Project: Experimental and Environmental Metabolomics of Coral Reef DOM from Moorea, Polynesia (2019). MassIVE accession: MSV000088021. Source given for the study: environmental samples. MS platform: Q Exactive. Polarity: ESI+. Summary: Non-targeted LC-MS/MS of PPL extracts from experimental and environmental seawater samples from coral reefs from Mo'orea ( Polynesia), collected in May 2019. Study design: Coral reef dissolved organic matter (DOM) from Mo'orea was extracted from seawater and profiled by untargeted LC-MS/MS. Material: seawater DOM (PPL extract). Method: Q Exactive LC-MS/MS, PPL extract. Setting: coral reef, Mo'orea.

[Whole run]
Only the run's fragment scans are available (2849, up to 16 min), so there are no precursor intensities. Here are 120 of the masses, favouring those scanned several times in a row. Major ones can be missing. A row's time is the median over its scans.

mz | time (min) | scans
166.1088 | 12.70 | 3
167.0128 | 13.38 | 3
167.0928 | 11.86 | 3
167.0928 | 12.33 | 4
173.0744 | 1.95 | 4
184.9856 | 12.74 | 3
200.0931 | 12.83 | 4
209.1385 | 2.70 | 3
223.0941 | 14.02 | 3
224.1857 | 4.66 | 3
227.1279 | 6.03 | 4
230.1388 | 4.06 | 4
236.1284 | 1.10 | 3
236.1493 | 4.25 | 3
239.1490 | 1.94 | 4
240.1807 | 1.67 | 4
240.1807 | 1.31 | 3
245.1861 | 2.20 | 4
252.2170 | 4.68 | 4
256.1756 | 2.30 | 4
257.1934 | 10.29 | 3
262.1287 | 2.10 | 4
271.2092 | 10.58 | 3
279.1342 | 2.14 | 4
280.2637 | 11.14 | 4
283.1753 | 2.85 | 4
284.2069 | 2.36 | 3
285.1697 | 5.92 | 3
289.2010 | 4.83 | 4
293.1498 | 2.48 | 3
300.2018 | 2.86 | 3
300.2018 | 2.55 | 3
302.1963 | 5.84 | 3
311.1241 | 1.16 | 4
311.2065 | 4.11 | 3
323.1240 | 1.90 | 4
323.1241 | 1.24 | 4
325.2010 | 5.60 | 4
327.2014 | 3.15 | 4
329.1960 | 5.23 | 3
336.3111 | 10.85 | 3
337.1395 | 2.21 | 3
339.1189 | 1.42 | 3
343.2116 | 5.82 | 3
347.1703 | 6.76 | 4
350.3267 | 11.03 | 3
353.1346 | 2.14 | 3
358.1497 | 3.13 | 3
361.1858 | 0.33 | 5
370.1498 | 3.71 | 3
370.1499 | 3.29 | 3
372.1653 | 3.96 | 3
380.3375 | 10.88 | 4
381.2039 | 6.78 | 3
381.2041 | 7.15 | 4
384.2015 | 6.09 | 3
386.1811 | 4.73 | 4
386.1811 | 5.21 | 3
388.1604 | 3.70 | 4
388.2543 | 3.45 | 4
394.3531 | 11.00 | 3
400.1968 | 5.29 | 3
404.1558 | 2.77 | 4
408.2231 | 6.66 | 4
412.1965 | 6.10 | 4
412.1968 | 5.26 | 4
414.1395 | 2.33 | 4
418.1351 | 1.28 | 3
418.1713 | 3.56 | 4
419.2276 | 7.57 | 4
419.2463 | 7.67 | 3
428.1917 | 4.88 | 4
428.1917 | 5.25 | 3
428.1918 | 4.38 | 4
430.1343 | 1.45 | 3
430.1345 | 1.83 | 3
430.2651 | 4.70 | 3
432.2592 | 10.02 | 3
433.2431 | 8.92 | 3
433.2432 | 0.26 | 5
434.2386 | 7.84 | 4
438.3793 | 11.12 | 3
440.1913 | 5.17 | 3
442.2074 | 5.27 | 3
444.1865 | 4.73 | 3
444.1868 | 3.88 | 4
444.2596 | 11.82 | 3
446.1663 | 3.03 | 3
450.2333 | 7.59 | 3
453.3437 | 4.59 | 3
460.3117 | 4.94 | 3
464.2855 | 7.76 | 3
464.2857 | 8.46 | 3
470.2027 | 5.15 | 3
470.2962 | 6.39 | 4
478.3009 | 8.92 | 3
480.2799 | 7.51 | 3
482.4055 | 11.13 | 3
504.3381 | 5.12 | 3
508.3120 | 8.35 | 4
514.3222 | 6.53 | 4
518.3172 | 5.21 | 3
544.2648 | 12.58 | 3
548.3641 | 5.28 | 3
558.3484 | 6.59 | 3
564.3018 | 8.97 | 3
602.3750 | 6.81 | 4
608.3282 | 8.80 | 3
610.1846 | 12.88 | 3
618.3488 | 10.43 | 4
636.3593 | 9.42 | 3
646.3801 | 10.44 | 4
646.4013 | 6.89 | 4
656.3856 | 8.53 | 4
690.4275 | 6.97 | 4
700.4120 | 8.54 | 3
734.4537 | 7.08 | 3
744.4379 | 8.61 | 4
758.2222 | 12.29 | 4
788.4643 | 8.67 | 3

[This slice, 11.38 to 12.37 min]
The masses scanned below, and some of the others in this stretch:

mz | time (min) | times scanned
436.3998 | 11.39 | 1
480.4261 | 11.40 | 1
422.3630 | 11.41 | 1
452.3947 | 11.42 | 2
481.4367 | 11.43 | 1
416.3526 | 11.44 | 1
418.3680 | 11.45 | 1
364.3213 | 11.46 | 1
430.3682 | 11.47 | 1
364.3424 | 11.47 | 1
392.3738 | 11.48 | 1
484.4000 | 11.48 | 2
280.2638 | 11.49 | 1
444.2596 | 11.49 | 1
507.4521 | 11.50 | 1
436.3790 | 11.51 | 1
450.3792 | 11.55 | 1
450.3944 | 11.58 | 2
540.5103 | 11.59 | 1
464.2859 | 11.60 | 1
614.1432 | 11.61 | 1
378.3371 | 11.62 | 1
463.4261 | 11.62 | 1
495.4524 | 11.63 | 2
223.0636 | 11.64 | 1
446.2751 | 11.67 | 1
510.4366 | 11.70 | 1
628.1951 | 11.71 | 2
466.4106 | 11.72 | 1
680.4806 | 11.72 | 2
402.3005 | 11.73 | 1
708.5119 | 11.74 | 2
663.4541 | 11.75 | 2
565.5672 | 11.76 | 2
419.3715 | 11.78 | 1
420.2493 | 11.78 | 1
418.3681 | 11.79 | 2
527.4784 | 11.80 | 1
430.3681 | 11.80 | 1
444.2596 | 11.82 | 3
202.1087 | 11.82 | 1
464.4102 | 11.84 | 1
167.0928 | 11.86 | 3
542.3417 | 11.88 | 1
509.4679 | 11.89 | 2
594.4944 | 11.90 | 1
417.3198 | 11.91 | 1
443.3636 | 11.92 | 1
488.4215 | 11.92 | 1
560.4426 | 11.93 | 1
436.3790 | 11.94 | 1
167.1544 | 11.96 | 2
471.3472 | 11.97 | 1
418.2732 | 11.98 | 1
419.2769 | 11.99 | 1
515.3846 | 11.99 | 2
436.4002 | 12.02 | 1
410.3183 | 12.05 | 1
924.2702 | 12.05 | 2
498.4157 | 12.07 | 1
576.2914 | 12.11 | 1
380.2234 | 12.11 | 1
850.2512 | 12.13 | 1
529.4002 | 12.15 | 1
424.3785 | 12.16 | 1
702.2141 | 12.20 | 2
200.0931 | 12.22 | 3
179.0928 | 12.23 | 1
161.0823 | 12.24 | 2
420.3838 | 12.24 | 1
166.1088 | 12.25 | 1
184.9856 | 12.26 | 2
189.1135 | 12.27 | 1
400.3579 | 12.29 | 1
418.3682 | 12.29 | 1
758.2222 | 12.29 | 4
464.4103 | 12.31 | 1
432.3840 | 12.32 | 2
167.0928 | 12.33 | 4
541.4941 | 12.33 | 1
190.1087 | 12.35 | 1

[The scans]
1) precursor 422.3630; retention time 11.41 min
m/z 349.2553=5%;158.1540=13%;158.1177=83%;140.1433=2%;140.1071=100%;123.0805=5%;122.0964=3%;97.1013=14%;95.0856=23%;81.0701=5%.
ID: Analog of FA 18:1 amide of gamma-aminobutyric acid; mass difference +54.0470, +C4H6. So [M+H]+ of C26H47NO3. The formula is firmer than the structure.

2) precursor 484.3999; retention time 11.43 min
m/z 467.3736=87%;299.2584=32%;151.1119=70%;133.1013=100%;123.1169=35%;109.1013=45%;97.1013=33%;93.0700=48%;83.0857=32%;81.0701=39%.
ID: Likely formula C28H50O5 ([M+NH4]+, ion C28H54NO5+).

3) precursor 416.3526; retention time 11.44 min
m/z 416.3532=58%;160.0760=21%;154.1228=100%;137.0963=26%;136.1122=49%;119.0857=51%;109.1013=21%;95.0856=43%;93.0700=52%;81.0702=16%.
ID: Composition C27H46NO2+; not identified further.

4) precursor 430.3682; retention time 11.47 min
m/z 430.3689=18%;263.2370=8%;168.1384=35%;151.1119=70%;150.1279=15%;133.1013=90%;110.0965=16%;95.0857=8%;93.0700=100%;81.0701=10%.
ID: Composition C28H48NO2+; not identified further.

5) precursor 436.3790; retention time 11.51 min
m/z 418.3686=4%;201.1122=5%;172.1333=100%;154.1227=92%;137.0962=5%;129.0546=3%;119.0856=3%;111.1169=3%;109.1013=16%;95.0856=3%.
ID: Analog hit: FA 18:1 amide of gamma-aminobutyric acid | [M+H]+ | delta +68.0626 | +C5H8. Likely C27H49NO3, observed as [M+H]+. The scaffold is a hypothesis.

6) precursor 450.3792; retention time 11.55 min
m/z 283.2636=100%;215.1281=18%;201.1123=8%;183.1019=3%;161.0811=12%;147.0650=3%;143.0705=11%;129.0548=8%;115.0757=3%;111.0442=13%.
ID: Likely formula C24H48O6 ([M+NH4]+, ion C24H52NO6+). Some main peaks are unassigned, so the spectrum may be mixed.

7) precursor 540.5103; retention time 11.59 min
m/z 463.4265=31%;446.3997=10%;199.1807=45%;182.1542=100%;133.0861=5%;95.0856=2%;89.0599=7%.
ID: Small ions: 89.0599 C4H9O2+. Tentative formulas, best first: C32H66N3O3+, score 0.56. Top candidate: [M+H]+ of C32H65N3O3. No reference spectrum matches.

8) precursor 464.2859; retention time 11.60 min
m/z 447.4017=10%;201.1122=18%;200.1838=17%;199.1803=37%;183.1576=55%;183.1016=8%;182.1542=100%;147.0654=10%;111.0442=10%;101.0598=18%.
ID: Tentative composition C22H42NO9+. A better scan would help confirm this.

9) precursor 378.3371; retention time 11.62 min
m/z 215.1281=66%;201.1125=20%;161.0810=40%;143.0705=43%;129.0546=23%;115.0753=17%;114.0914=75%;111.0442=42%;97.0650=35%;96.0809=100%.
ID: Likely formula C24H43NO2 ([M+H]+, ion C24H44NO2+).

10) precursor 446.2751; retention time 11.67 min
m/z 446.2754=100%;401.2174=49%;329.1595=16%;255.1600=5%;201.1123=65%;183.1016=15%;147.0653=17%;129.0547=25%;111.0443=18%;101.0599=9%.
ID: Mass differences fit C2H7N to 401.2174. Tentative composition C22H40NO8+.

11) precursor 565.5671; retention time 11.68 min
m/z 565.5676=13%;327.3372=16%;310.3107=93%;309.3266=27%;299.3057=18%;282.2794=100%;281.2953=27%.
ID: [M+H]+ of C36H72N2O2; probably N-[2-(hexadecanoylamino)ethyl]octadecanamide, CCCCCCCCCCCCCCCCCC(=O)NCCNC(=O)CCCCCCCCCCCCCCC or a near isomer.

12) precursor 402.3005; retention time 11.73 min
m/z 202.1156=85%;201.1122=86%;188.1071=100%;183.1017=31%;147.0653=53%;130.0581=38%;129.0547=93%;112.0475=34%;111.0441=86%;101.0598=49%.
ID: Small ions: 147.0653 C6H11O4+, 129.0547 C6H9O3+, 111.0441 C6H7O2+, 101.0598 C5H9O2+. Tentative formulas, best first: C25H40NO3+, score 0.29. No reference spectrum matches.

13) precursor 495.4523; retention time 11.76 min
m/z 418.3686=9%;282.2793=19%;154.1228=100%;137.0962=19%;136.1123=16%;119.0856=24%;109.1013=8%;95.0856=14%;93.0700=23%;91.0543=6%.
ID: Tentative composition C30H59N2O3+. Another ion of the same compound would help confirm this.

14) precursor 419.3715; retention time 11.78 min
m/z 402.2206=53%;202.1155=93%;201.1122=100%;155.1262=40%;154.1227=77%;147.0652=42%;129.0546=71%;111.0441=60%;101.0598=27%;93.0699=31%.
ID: Small ions: 154.1227 C9H16NO+, 147.0652 C6H11O4+, 129.0546 C6H9O3+, 111.0441 C6H7O2+, 93.0699 C7H9+. No formula scored well. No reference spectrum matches.

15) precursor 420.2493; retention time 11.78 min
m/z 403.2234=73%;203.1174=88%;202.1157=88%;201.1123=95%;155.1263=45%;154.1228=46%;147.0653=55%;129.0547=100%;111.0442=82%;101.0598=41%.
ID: Mass differences fit NH3 to 403.2234. Small ions: 154.1228 C9H16NO+, 147.0653 C6H11O4+, 129.0547 C6H9O3+, 111.0442 C6H7O2+, 101.0598 C5H9O2+. No formula scored well. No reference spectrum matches.

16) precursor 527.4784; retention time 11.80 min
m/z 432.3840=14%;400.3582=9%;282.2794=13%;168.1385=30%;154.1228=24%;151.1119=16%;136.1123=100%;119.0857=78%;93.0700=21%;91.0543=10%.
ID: Likely formula C31H59NO4 ([M+NH4]+, ion C31H63N2O4+).

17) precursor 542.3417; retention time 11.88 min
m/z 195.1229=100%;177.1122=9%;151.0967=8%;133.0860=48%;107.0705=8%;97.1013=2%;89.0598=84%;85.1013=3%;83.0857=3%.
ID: Small ions: 151.0967 C6H15O4+, 133.0860 C6H13O3+, 107.0705 C4H11O3+, 89.0598 C4H9O2+. No formula scored well. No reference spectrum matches.

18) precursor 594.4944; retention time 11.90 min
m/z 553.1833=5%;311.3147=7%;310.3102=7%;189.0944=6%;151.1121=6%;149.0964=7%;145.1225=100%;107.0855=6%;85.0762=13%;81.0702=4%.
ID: Likely formula C32H64O8 ([M+NH4]+, ion C32H68NO8+). Likely class: Organooxygen compounds. A better scan would help confirm this.
Chance of each structure for C32H64O8 [M+NH4]+: 0.40 CCCCCCCCC=CCCCCCCCCOCCOCCOCCOCCOCCOCCOCCO; 0.60 other

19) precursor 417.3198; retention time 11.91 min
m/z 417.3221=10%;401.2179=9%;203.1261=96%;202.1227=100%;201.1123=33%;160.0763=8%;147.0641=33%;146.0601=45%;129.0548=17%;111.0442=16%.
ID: Small ions: 129.0548 C6H9O3+, 111.0442 C6H7O2+. No formula scored well. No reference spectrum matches.

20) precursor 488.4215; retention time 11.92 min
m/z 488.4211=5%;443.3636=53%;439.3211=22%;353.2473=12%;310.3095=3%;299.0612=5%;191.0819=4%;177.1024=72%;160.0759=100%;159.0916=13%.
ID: Mass differences fit C2H7N to 443.3636. [M+NH4]+ of C30H50N2O2; probably N-arachinoyl-5-hydroxytryptamide, CCCCCCCCCCCCCCCCCCCC(=O)NCCc1c[nH]c2ccc(O)cc12 or a near isomer. Likely class: Indoles and derivatives.

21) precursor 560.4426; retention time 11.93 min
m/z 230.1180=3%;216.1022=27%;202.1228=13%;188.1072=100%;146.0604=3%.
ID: Tentative composition C33H58N3O4+.

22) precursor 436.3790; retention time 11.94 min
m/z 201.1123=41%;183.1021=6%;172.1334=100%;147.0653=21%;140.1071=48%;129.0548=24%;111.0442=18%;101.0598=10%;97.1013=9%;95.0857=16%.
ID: Likely formula C27H49NO3 ([M+H]+, ion C27H50NO3+).

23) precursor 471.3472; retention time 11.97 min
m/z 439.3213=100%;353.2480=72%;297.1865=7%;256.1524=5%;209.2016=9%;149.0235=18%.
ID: Mass differences fit CH4O to 439.3213. Likely formula C30H46O4 ([M+H]+, ion C30H47O4+).

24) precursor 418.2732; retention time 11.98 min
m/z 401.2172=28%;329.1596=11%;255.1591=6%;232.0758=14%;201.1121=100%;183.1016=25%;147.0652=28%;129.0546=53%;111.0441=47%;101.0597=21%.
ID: Small ions: 147.0652 C6H11O4+, 129.0546 C6H9O3+, 111.0441 C6H7O2+, 101.0597 C5H9O2+. Tentative formulas, best first: C20H40N3O4S+, score 0.11. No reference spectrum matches.

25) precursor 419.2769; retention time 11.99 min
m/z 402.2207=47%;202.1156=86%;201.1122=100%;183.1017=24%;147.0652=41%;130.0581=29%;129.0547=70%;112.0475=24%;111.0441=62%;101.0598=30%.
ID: Small ions: 147.0652 C6H11O4+, 129.0547 C6H9O3+, 111.0441 C6H7O2+, 101.0598 C5H9O2+. No formula scored well. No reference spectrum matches.

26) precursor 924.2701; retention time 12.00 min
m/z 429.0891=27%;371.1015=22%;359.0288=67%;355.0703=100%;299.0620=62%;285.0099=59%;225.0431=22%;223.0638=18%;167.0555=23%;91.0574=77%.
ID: Likely siloxane background ion.

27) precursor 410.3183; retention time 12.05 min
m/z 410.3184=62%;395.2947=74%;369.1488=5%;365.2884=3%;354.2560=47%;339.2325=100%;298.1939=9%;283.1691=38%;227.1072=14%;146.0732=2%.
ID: Mass differences fit C4H8 to 354.2560. Tentative formulas, best first: C24H45NO2P+, score 0.13. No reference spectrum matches.

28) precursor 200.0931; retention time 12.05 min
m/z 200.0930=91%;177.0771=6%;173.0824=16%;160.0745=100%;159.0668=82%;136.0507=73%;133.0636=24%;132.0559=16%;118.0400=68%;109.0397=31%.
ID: Composition C10H10N5+; not identified further.

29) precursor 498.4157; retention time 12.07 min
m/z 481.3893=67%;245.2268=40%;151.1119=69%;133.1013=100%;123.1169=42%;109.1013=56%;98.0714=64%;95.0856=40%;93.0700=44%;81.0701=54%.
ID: Likely formula C29H52O5 ([M+NH4]+, ion C29H56NO5+).

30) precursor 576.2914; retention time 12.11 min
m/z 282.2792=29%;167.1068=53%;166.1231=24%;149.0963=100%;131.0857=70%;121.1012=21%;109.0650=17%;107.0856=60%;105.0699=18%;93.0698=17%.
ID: Small ions: 167.1068 C10H15O2+, 166.1231 C10H16NO+, 149.0963 C10H13O+, 131.0857 C10H11+, 107.0856 C8H11+. Tentative formulas, best first: C29H42N3O9+, score 0.53. Top candidate: [M+H]+ of C29H41N3O9. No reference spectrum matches.

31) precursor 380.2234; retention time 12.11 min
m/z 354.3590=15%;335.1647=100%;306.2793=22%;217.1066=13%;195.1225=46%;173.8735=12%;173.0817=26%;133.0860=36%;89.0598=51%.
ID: Mass differences fit C2H7N to 335.1647. Small ions: 133.0860 C6H13O3+, 89.0598 C4H9O2+. No formula scored well. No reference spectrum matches.

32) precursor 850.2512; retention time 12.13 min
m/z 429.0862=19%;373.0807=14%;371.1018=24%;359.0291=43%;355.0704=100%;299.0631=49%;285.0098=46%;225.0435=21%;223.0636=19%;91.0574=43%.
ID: Likely siloxane background ion.

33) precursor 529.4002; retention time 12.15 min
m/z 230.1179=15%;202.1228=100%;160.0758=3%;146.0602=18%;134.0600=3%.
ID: Composition C32H53N2O4+; not identified further.

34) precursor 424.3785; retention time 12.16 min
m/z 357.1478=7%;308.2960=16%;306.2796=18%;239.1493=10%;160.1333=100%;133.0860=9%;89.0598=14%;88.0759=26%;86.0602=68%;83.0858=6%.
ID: Likely formula C26H49NO3 ([M+H]+, ion C26H50NO3+).

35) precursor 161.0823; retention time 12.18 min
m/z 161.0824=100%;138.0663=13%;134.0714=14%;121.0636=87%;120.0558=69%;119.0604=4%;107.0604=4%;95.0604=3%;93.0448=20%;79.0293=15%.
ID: Composition C8H9N4+; not identified further.

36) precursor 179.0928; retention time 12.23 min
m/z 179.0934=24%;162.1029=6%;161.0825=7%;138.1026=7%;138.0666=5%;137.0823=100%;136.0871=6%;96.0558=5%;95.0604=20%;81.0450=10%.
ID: Composition C8H11N4O+; not identified further.

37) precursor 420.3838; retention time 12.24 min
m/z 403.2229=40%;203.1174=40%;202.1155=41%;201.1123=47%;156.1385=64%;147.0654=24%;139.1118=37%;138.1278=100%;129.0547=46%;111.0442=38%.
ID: Composition C27H50NO2+; not identified further. Some main peaks are unassigned, so the spectrum may be mixed.

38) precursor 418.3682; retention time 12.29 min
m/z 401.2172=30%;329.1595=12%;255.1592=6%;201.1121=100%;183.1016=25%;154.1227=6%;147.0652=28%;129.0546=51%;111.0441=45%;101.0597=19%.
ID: Composition C27H48NO2+; not identified further. A better scan would help confirm this. Some main peaks are unassigned, so the spectrum may be mixed.

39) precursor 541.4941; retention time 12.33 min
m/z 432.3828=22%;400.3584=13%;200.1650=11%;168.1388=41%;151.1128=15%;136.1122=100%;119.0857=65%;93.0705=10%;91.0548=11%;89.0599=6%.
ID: Small ions: 168.1388 C10H18NO+, 136.1122 C9H14N+, 119.0857 C9H11+, 91.0548 C7H7+, 89.0599 C4H9O2+. Tentative formulas, best first: C32H65N2O4+, score 0.84. Top candidate: [M+H]+ of C32H64N2O4. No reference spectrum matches.

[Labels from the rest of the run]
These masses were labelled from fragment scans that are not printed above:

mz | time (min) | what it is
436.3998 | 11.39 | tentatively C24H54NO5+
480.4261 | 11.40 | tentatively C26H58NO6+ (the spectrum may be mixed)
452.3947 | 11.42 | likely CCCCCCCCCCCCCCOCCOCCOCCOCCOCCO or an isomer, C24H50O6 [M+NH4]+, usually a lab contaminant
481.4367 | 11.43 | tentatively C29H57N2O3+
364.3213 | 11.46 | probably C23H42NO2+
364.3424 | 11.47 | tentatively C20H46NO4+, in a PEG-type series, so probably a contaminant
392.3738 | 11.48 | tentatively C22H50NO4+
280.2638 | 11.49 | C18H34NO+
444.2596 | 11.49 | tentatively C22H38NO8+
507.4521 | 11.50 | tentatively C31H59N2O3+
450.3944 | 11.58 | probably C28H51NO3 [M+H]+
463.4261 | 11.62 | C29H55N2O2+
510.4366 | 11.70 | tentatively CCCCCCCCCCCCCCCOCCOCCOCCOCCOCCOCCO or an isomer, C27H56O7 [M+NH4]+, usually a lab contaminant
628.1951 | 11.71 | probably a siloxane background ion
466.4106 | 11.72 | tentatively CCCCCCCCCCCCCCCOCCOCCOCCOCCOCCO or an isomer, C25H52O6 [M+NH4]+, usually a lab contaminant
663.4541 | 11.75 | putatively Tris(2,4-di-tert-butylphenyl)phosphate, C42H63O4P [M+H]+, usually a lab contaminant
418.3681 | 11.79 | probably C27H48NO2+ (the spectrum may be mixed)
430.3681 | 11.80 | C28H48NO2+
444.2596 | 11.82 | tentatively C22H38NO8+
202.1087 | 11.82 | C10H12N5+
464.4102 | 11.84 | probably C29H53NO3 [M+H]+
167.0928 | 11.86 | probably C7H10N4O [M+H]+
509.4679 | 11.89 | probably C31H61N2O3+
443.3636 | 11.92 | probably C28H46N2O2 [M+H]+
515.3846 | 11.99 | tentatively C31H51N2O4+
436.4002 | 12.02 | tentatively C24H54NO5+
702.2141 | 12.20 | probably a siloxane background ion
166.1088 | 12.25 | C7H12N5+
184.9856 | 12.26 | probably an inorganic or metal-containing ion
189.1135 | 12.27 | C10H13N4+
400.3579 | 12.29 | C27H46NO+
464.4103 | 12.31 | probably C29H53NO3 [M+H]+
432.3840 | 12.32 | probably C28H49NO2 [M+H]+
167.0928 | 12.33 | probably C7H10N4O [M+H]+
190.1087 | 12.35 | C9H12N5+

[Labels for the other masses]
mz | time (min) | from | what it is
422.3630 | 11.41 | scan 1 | probably C26H47NO3 [M+H]+
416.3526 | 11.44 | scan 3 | C27H46NO2+
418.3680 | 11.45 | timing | probably [M+H-H2O]+ of the molecule that gives 436.3790 (C27H49NO3)
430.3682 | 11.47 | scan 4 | C28H48NO2+
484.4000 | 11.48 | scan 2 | probably C28H50O5 [M+NH4]+
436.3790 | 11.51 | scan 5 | probably C27H49NO3 [M+H]+
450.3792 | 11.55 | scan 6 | probably C24H48O6 [M+NH4]+ (the spectrum may be mixed)
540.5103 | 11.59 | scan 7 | unassigned
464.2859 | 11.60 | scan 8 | tentatively C22H42NO9+
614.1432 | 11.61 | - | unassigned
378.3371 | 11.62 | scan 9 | probably C24H43NO2 [M+H]+
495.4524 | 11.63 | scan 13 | tentatively C30H59N2O3+
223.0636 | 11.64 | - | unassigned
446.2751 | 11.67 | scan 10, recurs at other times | tentatively C22H40NO8+ (perhaps background, or a peak's tail)
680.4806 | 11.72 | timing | probably [M+NH4]+ of the molecule that gives 663.4541 (putatively Tris(2,4-di-tert-butylphenyl)phosphate), usually a lab contaminant
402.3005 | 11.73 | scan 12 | unassigned
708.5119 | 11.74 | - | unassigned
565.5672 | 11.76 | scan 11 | likely N-[2-(hexadecanoylamino)ethyl]octadecanamide or an isomer, C36H72N2O2 [M+H]+, usually a lab contaminant
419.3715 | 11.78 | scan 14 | unassigned
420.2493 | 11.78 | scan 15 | unassigned
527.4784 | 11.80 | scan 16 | probably C31H59NO4 [M+NH4]+
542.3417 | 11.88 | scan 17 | unassigned
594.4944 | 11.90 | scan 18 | probably C32H64O8 [M+NH4]+
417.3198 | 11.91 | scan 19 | unassigned
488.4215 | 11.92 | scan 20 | likely N-arachinoyl-5-hydroxytryptamide or an isomer, C30H50N2O2 [M+NH4]+
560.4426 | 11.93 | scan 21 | tentatively C33H58N3O4+
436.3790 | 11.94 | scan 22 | probably C27H49NO3 [M+H]+
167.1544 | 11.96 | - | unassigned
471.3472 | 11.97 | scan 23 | probably C30H46O4 [M+H]+
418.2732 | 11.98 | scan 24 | unassigned
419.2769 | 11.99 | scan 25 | unassigned
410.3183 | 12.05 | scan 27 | unassigned
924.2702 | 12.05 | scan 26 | probably a siloxane background ion
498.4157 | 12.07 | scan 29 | probably C29H52O5 [M+NH4]+
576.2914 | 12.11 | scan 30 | unassigned
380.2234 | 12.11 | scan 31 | unassigned
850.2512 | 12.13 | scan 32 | probably a siloxane background ion
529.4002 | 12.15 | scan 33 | C32H53N2O4+
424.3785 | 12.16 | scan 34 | probably C26H49NO3 [M+H]+
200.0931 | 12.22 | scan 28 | C10H10N5+
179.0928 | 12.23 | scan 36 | C8H11N4O+
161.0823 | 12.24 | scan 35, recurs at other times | C8H9N4+ (perhaps background, or a peak's tail)
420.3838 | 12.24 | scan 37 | probably C27H50NO2+ (the spectrum may be mixed)
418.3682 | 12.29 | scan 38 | probably C27H48NO2+ (the spectrum may be mixed)
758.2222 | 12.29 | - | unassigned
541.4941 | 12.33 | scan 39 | unassigned

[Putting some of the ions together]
- At 11.51 min, 2 masses probably come from one molecule, C27H49NO3: 436.3790 [M+H]+ and 418.3680 [M+H-H2O]+.
- At 11.75 min, 2 masses probably come from one molecule, putatively Tris(2,4-di-tert-butylphenyl)phosphate (C42H63O4P), usually a lab contaminant: 663.4541 [M+H]+ and 680.4806 [M+NH4]+.